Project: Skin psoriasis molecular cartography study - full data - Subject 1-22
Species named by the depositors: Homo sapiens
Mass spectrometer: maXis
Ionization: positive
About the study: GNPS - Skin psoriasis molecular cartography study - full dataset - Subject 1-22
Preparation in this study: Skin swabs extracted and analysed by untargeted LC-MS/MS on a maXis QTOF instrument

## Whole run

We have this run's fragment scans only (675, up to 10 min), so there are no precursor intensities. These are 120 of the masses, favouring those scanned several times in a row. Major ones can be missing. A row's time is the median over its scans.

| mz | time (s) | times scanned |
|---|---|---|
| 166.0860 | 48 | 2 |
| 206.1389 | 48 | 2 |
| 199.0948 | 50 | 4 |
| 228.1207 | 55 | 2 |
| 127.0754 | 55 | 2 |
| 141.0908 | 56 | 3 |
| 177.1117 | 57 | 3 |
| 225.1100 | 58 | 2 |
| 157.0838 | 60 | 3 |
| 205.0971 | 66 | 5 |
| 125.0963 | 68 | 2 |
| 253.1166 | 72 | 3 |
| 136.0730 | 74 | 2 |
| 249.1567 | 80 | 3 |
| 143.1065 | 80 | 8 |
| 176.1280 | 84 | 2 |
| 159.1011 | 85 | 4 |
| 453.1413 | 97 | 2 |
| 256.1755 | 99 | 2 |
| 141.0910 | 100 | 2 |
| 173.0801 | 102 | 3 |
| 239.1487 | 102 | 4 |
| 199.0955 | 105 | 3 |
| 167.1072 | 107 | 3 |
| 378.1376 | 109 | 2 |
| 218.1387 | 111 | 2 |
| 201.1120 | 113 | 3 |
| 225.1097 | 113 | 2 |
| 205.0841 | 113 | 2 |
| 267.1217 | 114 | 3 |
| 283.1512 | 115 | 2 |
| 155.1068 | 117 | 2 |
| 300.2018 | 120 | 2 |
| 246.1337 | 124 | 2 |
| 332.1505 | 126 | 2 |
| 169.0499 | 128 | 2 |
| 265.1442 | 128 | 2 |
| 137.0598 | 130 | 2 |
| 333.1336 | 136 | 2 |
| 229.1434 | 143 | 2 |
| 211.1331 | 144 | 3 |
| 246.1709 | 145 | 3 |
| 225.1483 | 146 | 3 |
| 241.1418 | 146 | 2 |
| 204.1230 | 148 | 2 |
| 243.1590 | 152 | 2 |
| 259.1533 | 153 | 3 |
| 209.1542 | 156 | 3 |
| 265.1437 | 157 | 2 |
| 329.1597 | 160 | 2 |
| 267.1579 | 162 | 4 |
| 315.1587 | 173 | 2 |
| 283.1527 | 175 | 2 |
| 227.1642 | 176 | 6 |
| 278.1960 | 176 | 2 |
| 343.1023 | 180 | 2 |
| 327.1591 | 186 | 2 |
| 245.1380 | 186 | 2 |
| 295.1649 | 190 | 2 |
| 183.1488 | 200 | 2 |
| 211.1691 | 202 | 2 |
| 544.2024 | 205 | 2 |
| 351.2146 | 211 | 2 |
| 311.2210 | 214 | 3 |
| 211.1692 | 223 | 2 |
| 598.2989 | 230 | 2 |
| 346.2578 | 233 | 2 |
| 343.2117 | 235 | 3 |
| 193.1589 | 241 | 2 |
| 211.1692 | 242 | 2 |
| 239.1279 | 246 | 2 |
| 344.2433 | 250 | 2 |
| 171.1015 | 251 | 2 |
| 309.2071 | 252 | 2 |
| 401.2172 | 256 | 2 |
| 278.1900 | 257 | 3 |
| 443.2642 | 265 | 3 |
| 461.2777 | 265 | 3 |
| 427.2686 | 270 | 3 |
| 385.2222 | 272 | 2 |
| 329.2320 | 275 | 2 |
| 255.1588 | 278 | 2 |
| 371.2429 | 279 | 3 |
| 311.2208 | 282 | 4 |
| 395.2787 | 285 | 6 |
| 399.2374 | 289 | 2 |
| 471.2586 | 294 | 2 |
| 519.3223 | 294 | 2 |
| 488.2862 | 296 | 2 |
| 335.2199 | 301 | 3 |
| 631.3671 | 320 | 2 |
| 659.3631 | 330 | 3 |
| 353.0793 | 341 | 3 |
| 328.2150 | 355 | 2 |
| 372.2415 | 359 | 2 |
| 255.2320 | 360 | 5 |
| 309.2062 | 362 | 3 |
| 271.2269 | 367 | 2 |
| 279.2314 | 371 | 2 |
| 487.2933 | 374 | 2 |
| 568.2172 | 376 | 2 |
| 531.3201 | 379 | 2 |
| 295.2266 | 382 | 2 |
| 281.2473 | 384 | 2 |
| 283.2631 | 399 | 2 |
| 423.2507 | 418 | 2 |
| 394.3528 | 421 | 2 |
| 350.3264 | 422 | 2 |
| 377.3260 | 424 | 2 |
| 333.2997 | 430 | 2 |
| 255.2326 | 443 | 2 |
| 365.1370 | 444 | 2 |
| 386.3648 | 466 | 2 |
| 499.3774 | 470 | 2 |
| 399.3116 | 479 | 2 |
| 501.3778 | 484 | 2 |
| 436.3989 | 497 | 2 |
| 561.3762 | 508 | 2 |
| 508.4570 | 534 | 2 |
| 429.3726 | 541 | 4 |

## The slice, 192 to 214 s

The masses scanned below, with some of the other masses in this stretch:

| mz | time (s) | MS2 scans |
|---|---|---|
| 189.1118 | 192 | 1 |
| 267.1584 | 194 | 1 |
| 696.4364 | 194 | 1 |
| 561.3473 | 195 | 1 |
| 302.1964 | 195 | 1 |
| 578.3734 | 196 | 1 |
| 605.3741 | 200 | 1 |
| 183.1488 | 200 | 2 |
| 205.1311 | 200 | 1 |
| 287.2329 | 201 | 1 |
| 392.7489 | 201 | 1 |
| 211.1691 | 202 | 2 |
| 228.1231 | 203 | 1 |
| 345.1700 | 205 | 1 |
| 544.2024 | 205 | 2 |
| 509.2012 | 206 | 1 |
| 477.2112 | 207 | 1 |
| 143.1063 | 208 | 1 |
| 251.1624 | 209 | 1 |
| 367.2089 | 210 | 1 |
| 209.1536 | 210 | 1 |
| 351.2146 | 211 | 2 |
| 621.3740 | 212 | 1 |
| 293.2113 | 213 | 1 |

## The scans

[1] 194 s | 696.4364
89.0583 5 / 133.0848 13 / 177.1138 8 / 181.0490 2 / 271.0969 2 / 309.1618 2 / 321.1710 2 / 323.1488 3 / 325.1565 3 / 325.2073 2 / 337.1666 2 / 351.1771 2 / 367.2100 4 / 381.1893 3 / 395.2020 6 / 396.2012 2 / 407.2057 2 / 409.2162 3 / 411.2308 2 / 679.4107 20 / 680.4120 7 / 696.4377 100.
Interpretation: Tentative composition C30H66NO16+.
Fragment ions:
  696.4377: C30H66NO16+ (precursor)
  679.4107: C30H63O16+
  381.1893: C20H29O7+
  367.2100: C20H31O6+
  351.1771: C19H27O6+
  325.1565: C24H21O+
  323.1488: C17H23O6+
  321.1710: C18H25O5+
  309.1618: C24H21+
  271.0969: C16H15O4+
  181.0490: C9H9O4+
  177.1138: C11H15NO+•
  133.0848: C6H13O3+

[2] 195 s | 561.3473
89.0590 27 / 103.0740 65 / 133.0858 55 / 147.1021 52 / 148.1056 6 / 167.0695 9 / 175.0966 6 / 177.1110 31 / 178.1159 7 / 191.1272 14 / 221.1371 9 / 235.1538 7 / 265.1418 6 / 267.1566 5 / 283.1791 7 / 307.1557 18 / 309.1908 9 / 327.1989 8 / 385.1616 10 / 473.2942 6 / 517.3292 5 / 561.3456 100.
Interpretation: C25H53O13+; most likely C25H52O13 as [M+H]+. No structure assigned.
Fragment ions:
  561.3456: C25H53O13+ (precursor)
  473.2942: C21H45O11+
  327.1989: C14H31O8+
  309.1908: C14H29O7+
  307.1557: C17H23O5+
  265.1418: C15H21O4+
  235.1538: C11H23O5+
  221.1371: C10H21O5+
  191.1272: C9H19O4+
  177.1110: C8H17O4+
  175.0966: C8H15O4+
  167.0695: C9H11O3+
  147.1021: C7H15O3+
  133.0858: C6H13O3+
  89.0590: C4H9O2+

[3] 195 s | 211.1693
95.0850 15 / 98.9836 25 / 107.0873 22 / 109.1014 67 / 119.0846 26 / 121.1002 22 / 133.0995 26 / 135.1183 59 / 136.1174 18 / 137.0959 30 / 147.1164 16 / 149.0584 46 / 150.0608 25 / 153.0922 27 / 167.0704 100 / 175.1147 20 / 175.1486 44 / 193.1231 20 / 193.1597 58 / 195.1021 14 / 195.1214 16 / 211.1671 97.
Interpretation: Ion formula C13H23O2+; adduct and structure open. A better scan would help confirm this.

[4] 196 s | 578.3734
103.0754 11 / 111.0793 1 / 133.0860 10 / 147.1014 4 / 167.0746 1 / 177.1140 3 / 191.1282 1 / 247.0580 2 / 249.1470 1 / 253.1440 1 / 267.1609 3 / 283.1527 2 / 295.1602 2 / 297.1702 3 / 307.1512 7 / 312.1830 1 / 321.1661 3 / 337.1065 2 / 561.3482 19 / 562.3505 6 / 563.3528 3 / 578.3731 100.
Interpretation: Appears at about the same time as scan 2, and the two masses fit one molecule, C25H52O13, as [M+H]+ there and [M+NH4]+ here. So this ion is probably C25H56NO13+.
Fragment ions:
  578.3731: C25H56NO13+ (precursor)
  561.3482: C25H53O13+
  297.1702: C16H25O5+
  283.1527: C15H23O5+
  253.1440: C14H21O4+
  249.1470: C15H21O3+
  247.0580: C13H11O5+
  191.1282: C9H19O4+
  177.1140: C11H15NO+•
  147.1014: C7H15O3+
  133.0860: C6H13O3+
  111.0793: C7H11O+
  103.0754: C5H11O2+

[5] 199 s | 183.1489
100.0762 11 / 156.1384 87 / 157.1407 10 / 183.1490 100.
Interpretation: C10H19N2O+; most likely C10H18N2O as [M+H]+. No structure assigned.
Fragment ions:
  183.1490: C10H19N2O+ (precursor)
  156.1384: C9H18NO+
  100.0762: C5H10NO+

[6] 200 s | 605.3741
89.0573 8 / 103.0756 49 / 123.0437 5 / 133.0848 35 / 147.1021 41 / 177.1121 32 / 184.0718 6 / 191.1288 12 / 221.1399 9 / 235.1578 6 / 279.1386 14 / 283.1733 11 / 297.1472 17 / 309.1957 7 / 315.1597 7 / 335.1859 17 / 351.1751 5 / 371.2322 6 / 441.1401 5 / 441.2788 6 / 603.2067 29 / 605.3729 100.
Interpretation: [M+H]+ of C27H56O14, probably COCCOCCOCCOCCOCCOCCOCCOCCOCCOCCOCCOCCOCCO. Class: Organooxygen compounds.
Fragment ions:
  605.3729: C27H57O14+ (precursor)
  315.1597: C19H23O4+
  297.1472: C19H21O3+
  283.1733: C12H27O7+
  279.1386: C19H19O2+
  191.1288: C9H19O4+
  177.1121: C8H17O4+
  147.1021: C7H15O3+
  133.0848: C6H13O3+
  123.0437: C7H7O2+
  103.0756: C5H11O2+
Possible structures for C27H56O14 [M+H]+ (probability):
  COCCOCCOCCOCCOCCOCCOCCOCCOCCOCCOCCOCCOCCO: 0.71
  something else: 0.29

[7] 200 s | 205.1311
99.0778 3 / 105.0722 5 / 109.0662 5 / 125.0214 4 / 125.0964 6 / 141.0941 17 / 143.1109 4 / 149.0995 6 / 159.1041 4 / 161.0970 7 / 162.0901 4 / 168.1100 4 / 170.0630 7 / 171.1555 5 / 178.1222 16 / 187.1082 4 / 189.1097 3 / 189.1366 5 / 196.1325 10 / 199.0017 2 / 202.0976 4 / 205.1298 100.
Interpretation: Comes out with scan 5, and together they fit one molecule, C10H18N2O, as [M+H]+ there and [M+Na]+ here. The ion is then C10H18N2NaO+.

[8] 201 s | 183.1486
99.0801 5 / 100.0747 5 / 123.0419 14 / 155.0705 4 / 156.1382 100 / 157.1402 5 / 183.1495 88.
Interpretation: C10H19N2O+; most likely C10H18N2O as [M+H]+. No structure assigned. A better scan would help confirm this.
Fragment ions:
  183.1495: C10H19N2O+ (precursor)
  156.1382: C9H18NO+
  100.0747: C5H10NO+
  99.0801: C6H11O+

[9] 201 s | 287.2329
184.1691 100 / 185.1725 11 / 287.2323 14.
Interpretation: [M+H]+ of C15H30N2O3, probably carboxymethyl-dimethyl-[3-(octanoylamino)propyl]azanium, CCCCCCCC(=O)NCCC[N+](C)(C)CC(=O)[O-].
Fragment ions:
  287.2323: C15H31N2O3+ (precursor)
  184.1691: C11H22NO+
Possible structures for C15H30N2O3 [M+H]+ (probability):
  carboxymethyl-dimethyl-[3-(octanoylamino)propyl]azanium, CCCCCCCC(=O)NCCC[N+](C)(C)CC(=O)[O-]: 0.82
  something else: 0.18

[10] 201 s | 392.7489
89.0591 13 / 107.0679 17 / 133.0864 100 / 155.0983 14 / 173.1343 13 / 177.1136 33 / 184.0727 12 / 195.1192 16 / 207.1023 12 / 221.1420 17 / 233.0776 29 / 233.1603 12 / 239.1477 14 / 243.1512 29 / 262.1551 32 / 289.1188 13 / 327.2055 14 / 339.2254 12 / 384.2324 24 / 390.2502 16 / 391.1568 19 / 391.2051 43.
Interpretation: Low-mass fragments fit 133.0864 C6H13O3+, 89.0591 C4H9O2+.

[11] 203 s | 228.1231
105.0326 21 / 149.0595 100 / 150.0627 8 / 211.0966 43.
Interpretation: [M+NH4]+ of C11H14O4, probably 2-(2-Hydroxyethoxy)ethyl benzoate, O=C(OCCOCCO)c1ccccc1. Class: Benzene and substituted derivatives.
Fragment ions:
  211.0966: C11H15O4+
  149.0595: C9H9O2+
  105.0326: C7H5O+ benzoyl
Possible structures for C11H14O4 [M+NH4]+ (probability):
  2-(2-Hydroxyethoxy)ethyl benzoate, O=C(OCCOCCO)c1ccccc1: 0.81
  something else: 0.19

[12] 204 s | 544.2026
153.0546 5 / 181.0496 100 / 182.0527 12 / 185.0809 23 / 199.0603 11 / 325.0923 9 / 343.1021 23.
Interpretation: [M+NH4]+ of C24H30O13; a weak lead is COc1cc(C(=O)OCC2OC(Oc3cc(OC)c(OC)c(OC)c3)C(O)C(O)C2O)cc(OC)c1O or something close to it.
Fragment ions:
  343.1021: C15H19O9+
  325.0923: C15H17O8+
  199.0603: C9H11O5+
  185.0809: C9H13O4+
  181.0496: C9H9O4+
  153.0546: C8H9O3+
Possible structures for C24H30O13 [M+NH4]+ (probability):
  COc1cc(C(=O)OCC2OC(Oc3cc(OC)c(OC)c(OC)c3)C(O)C(O)C2O)cc(OC)c1O: 0.38
  something else: 0.62

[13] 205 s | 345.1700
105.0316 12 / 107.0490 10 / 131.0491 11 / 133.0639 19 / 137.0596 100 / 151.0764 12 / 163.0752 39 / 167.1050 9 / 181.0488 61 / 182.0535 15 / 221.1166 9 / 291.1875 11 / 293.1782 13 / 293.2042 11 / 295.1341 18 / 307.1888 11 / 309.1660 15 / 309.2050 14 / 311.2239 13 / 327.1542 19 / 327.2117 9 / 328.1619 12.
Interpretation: C20H25O5+; most likely C20H24O5 as [M+H]+. No structure assigned.
Fragment ions:
  295.1341: C19H19O3+
  221.1166: C13H17O3+
  181.0488: C9H9O4+
  163.0752: C10H11O2+
  151.0764: C9H11O2+
  137.0596: C8H9O2+
  133.0639: C9H9O+
  131.0491: C9H7O+
  107.0490: C7H7O+
Possible structures (probability):
  Secoisolariciresinol, COc1cc(CC(CO)C(CO)Cc2ccc(O)c(OC)c2)ccc1O as [M+H-H2O]+: 0.10
  3,4-Divanillyltetrahydrofuran, COc1cc(CC2COCC2Cc2ccc(O)c(OC)c2)ccc1O as [M+H]+: 0.06
  something else: 0.84

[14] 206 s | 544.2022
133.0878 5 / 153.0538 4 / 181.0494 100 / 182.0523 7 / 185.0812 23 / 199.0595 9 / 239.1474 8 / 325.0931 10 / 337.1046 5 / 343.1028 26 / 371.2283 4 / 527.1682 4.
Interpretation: [M+NH4]+ of C24H30O13; a weak lead is COc1cc(C(=O)OCC2OC(Oc3cc(OC)c(OC)c(OC)c3)C(O)C(O)C2O)cc(OC)c1O or something close to it.
Fragment ions:
  343.1028: C15H19O9+
  325.0931: C15H17O8+
  239.1474: C10H23O6+
  199.0595: C9H11O5+
  185.0812: C9H13O4+
  181.0494: C9H9O4+
  153.0538: C8H9O3+
Possible structures for C24H30O13 [M+NH4]+ (probability):
  COc1cc(C(=O)OCC2OC(Oc3cc(OC)c(OC)c(OC)c3)C(O)C(O)C2O)cc(OC)c1O: 0.38
  something else: 0.62

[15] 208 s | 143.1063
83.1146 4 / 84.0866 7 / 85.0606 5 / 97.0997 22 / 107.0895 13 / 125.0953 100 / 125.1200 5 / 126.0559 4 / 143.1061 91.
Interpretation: C8H15O2+; most likely C8H14O2 as [M+H]+. No structure assigned. A better scan would help confirm this.
Fragment ions:
  143.1061: C8H15O2+ (precursor)
  125.0953: C8H13O+
Possible structures for C8H14O2 [M+H]+ (probability):
  gamma-Octanolactone, CCCCC1CCC(=O)O1: 0.14
  CCCC1CCCC(=O)O1: 0.09
  Octane-2,3-dione, CCCCCC(=O)C(C)=O: 0.04
  2,2,5,5-tetramethyloxolan-3-one, CC1(C)CC(=O)C(C)(C)O1: 0.03
  something else: 0.70

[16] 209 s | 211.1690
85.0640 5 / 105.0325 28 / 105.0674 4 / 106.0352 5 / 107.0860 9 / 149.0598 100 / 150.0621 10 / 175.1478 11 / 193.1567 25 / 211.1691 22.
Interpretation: Ion formula C13H23O2+; adduct and structure open. A better scan would help confirm this. Much of the strong signal is not assigned to this ion.

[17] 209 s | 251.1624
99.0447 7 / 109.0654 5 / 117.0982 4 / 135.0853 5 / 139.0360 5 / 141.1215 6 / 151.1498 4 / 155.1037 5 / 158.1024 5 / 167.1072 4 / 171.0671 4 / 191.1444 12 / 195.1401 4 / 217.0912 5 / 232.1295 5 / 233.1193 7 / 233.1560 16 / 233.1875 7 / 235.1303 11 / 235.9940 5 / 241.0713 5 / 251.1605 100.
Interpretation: Low-mass fragments fit 99.0447 C5H7O2+.

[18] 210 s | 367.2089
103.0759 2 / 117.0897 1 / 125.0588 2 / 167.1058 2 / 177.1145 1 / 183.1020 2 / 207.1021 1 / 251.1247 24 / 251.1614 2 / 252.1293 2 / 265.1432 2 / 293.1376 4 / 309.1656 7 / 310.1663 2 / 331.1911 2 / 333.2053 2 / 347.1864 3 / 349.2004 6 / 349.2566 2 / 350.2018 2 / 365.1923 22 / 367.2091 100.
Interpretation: Tentative composition C18H32NaO6+.
Fragment ions:
  367.2091: C18H32NaO6+ (precursor)
  349.2004: C18H30NaO5+
  309.1656: C15H26NaO5+
  293.1376: C14H22NaO5+
  265.1432: C15H21O4+
  251.1614: C13H24NaO3+
  251.1247: C12H20NaO4+
  183.1020: C10H15O3+
  167.1058: C10H15O2+
  125.0588: C7H9O2+
  117.0897: C6H13O2+
  103.0759: C5H11O2+

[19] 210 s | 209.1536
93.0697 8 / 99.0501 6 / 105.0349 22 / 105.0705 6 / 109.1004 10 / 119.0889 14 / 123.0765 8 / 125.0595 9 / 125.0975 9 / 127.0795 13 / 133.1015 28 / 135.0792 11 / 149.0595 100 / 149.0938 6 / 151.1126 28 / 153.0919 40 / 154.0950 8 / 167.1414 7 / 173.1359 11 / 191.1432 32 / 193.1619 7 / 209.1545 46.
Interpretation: Ion formula C13H21O2+; adduct and structure open.

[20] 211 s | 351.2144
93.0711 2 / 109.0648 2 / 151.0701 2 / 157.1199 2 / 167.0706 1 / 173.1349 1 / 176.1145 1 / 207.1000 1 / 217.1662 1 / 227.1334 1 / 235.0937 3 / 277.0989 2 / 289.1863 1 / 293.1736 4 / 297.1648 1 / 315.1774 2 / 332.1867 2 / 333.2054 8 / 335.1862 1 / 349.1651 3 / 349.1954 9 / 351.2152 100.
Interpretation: Tentative composition C20H31O5+. A better scan would help confirm this.

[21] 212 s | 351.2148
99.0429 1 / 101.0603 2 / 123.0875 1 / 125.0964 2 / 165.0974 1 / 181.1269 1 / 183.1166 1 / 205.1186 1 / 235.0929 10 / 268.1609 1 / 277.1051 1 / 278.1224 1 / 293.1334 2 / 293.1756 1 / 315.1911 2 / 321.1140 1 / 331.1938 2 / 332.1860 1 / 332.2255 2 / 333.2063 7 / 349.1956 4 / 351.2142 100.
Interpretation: Tentative composition C20H31O5+. A better scan would help confirm this.

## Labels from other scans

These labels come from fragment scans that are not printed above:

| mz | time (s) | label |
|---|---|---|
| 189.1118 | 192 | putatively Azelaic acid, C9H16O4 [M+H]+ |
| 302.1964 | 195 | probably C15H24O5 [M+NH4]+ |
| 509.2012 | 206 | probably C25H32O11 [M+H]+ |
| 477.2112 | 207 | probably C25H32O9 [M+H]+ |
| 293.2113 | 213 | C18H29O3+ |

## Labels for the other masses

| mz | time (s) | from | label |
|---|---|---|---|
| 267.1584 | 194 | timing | probably [M+H-H2O]+ of the molecule that gives 302.1964 (C15H24O5) |
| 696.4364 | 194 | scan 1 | tentatively C30H66NO16+ |
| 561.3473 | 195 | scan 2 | probably C25H52O13 [M+H]+ |
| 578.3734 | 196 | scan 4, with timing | probably [M+NH4]+ of the molecule that gives 561.3473 (C25H52O13) |
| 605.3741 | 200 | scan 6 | likely COCCOCCOCCOCCOCCOCCOCCOCCOCCOCCOCCOCCOCCO, C27H56O14 [M+H]+, usually a lab contaminant |
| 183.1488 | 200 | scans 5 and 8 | probably C10H18N2O [M+H]+ |
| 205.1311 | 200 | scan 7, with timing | probably [M+Na]+ of the molecule that gives 183.1488 (C10H18N2O) |
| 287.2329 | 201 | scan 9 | likely carboxymethyl-dimethyl-[3-(octanoylamino)propyl]azanium, C15H30N2O3 [M+H]+, usually a lab contaminant |
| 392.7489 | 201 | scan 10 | unlabelled |
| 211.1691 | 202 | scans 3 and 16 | probably C13H23O2+ |
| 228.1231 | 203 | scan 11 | likely 2-(2-Hydroxyethoxy)ethyl benzoate, C11H14O4 [M+NH4]+, usually a lab contaminant |
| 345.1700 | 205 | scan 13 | probably C20H24O5 [M+H]+ |
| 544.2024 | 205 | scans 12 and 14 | tentatively COc1cc(C(=O)OCC2OC(Oc3cc(OC)c(OC)c(OC)c3)C(O)C(O)C2O)cc(OC)c1O or an isomer, C24H30O13 [M+NH4]+ |
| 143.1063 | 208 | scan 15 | probably C8H14O2 [M+H]+ |
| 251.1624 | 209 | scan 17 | unlabelled |
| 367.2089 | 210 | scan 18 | tentatively C18H32NaO6+ |
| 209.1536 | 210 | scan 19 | probably C13H21O2+ |
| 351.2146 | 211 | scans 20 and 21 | tentatively C20H31O5+ |
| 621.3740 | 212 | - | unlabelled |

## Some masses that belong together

- At 195 s, 2 masses probably come from one molecule, C25H52O13: 561.3473 [M+H]+ and 578.3734 [M+NH4]+.
- At 195 s, 2 masses probably come from one molecule, C15H24O5: 302.1964 [M+NH4]+ and 267.1584 [M+H-H2O]+.
- At 200 s, 2 masses probably come from one molecule, C10H18N2O: 183.1488 [M+H]+ and 205.1311 [M+Na]+.